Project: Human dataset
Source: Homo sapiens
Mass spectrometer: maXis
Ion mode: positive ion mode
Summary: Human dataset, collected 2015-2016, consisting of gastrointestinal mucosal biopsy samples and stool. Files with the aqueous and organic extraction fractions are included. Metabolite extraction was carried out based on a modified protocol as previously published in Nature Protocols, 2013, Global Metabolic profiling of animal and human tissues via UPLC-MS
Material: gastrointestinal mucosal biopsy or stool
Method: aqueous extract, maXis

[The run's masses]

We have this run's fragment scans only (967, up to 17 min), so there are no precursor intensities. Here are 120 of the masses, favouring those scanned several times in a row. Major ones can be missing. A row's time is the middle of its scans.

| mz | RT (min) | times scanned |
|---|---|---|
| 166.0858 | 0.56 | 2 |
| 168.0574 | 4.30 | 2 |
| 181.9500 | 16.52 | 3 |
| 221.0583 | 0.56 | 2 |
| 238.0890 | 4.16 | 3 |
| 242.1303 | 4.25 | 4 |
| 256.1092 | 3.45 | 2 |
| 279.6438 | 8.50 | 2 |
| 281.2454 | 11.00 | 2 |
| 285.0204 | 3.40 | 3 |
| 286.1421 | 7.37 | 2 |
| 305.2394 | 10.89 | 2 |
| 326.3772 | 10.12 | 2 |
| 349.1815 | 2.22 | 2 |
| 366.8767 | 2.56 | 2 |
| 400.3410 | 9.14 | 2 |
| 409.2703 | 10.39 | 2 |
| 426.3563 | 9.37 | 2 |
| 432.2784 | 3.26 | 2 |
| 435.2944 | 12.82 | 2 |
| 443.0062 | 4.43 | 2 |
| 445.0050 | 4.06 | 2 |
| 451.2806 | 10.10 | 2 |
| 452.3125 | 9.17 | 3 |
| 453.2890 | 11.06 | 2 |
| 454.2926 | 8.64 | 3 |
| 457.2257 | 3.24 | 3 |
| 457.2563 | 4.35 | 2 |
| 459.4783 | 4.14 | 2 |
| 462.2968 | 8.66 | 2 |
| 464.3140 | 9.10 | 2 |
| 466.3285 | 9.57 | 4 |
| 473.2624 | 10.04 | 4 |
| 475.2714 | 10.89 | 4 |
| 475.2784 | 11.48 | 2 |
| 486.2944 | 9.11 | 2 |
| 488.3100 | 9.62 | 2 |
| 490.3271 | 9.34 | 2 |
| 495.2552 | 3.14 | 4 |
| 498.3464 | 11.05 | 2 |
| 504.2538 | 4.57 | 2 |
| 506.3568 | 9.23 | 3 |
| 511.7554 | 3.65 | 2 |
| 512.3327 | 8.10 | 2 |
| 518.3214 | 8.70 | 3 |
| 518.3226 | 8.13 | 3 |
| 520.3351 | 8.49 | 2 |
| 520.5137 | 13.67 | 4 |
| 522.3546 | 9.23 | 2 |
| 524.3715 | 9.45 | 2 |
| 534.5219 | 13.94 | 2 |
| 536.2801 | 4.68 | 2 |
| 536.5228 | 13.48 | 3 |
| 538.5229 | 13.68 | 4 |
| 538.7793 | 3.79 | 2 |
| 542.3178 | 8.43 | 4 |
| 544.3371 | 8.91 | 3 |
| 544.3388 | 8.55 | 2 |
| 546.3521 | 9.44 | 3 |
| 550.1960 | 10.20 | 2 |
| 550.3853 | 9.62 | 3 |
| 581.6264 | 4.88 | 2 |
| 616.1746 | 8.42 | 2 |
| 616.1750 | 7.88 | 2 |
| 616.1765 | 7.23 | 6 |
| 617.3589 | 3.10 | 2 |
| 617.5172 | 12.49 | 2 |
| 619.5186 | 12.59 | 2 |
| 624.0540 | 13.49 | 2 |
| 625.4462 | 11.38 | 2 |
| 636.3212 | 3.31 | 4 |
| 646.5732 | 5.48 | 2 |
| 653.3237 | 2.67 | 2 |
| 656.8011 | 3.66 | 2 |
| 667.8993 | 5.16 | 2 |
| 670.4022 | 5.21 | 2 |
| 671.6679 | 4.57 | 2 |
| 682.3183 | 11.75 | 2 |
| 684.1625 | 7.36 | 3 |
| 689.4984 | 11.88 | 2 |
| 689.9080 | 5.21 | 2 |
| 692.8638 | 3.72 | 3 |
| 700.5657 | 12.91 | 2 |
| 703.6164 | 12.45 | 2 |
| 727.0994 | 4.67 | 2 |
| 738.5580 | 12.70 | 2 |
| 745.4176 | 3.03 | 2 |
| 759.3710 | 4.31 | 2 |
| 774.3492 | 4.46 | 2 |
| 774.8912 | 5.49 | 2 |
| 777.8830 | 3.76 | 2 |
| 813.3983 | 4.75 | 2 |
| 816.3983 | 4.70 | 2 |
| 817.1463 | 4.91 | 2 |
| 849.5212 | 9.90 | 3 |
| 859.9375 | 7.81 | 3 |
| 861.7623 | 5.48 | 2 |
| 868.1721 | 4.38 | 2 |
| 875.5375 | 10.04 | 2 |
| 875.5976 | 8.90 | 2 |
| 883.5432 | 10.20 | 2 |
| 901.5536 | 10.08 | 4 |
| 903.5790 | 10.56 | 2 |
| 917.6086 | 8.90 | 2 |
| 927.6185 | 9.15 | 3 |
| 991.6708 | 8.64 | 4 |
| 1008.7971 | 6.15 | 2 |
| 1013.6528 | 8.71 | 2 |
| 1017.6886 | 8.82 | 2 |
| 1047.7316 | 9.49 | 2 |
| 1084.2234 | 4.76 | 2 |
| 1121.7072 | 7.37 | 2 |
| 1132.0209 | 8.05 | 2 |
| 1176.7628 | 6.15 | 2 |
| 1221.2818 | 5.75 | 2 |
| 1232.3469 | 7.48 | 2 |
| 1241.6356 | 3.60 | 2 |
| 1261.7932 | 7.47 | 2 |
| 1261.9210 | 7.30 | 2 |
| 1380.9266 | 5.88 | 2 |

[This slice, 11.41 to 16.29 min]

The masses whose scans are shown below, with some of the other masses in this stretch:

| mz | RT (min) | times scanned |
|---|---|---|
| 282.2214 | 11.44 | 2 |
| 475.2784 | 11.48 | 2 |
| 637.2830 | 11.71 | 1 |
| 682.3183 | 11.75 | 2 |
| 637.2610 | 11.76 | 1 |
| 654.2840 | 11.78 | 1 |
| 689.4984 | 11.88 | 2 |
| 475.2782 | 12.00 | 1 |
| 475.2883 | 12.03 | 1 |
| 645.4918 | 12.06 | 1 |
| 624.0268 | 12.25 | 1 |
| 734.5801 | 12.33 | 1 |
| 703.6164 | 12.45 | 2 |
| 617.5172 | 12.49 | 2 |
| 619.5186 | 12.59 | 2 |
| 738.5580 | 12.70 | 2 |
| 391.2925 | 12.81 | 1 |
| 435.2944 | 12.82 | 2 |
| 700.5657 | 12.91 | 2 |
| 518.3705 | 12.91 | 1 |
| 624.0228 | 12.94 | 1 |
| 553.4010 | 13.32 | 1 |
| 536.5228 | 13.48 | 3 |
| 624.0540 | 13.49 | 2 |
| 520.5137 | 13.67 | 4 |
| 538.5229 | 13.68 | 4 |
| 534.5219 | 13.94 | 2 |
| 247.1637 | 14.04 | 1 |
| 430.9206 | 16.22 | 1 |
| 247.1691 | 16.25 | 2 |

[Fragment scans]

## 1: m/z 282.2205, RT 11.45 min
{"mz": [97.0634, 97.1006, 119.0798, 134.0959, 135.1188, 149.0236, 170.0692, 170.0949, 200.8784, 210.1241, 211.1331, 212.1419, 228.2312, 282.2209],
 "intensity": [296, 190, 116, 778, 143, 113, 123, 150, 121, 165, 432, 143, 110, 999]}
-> Ion formula C20H28N+; adduct and structure open. This scan alone may not settle the call.

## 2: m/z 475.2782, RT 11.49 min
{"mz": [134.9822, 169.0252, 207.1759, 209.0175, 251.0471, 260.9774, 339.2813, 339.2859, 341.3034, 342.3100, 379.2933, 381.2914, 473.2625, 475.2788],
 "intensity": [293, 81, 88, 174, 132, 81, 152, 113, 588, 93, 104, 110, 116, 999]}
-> Best ion formula, uncertain: C22H45NaO7P+.
Possible structures for C22H45O7P [M+Na]+ (probability): CCCCCCCCCCCCCCCCCC(=O)OCC(O)COP(=O)(O)OC: 40%; none of these: 60%

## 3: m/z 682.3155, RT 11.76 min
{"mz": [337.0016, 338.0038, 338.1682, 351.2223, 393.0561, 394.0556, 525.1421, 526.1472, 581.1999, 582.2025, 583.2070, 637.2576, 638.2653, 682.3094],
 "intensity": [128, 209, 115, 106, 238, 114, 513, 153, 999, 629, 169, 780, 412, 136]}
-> Mass differences fit C2H7N to 637.2576.

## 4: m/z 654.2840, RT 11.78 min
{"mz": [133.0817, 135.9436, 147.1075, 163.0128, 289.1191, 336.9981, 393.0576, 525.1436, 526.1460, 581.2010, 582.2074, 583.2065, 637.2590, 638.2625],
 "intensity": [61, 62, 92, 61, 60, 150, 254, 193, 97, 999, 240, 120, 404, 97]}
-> Mass differences fit NH3 to 637.2590. Formula candidates: C34H44N3O8S+ 0.12.

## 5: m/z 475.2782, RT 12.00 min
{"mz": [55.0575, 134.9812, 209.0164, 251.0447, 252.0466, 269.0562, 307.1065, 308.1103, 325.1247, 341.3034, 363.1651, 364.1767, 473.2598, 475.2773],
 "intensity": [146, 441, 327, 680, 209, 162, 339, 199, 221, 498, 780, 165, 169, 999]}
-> Best ion formula, uncertain: C22H45NaO7P+. This scan alone may not settle the call.

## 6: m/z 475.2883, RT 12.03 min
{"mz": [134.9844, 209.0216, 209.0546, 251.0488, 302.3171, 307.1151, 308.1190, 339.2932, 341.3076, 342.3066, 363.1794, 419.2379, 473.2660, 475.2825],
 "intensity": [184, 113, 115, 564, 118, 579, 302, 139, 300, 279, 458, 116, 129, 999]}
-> No confident match or formula.

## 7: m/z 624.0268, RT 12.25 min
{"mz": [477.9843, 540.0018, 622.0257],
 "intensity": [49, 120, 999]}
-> Reads as inorganic or metal-containing ion. This scan alone may not settle the call.

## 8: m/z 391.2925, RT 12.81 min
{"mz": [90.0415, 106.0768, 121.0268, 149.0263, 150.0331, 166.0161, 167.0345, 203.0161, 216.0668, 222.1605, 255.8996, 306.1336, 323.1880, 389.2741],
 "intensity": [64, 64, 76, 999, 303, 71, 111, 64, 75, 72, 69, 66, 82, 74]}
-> Formula candidates: C23H39N2O3+ 0.11.

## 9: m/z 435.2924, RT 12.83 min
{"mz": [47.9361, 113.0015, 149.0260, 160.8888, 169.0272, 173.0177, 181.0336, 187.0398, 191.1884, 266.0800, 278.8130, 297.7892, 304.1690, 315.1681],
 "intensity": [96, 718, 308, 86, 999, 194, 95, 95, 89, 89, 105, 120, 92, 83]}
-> Unknown.

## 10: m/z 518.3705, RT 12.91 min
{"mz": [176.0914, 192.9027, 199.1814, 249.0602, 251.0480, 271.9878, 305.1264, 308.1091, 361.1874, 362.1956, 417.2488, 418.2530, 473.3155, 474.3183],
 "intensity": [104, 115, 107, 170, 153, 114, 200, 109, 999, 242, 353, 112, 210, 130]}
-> Mass differences fit C2H7N to 473.3155. Formula candidates: C27H52NO8+ 0.12.

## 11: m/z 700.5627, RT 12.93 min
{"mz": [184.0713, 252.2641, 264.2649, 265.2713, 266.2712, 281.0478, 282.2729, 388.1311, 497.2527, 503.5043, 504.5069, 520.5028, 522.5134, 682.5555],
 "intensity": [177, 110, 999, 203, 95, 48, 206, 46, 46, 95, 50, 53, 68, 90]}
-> Best ion formula, uncertain: C40H78NO8+. This scan alone may not settle the call. Much of the strong signal is not assigned to this ion.

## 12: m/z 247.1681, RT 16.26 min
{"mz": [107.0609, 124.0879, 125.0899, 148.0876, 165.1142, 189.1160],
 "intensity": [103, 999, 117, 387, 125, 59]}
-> Best ion formula, uncertain: C12H19N6+.

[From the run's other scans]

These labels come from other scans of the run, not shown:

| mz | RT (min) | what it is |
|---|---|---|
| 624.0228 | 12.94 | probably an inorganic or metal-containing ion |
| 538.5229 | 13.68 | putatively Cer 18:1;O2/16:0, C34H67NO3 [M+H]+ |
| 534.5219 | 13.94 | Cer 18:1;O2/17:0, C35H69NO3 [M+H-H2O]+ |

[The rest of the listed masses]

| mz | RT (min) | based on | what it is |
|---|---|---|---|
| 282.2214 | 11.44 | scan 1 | probably C20H28N+ |
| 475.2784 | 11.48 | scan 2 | tentatively C22H45NaO7P+ |
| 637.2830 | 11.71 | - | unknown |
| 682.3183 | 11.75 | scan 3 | unknown |
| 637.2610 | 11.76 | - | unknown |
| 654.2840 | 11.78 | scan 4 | unknown |
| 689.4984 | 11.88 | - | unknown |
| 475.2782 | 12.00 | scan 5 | tentatively C22H45NaO7P+ |
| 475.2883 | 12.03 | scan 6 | unknown |
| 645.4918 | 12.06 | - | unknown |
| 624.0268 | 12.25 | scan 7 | probably an inorganic or metal-containing ion |
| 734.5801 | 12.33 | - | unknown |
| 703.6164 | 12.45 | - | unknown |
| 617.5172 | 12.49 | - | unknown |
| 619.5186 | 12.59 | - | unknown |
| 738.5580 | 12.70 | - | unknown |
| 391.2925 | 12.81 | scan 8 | unknown |
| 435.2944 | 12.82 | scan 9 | unknown |
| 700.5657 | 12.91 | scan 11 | tentatively C40H78NO8+ (the spectrum may be mixed) |
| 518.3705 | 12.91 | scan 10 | unknown |
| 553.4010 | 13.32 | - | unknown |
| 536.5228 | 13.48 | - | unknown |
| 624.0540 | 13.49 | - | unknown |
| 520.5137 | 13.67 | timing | probably [M+H-H2O]+ of the molecule that gives 538.5229 (putatively Cer 18:1;O2/16:0) |
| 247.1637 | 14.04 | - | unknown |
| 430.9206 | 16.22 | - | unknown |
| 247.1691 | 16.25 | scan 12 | tentatively C12H19N6+ |

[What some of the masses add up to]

- At 13.68 min, 2 masses probably come from one molecule, putatively Cer 18:1;O2/16:0 (C34H67NO3): 538.5229 [M+H]+ and 520.5137 [M+H-H2O]+.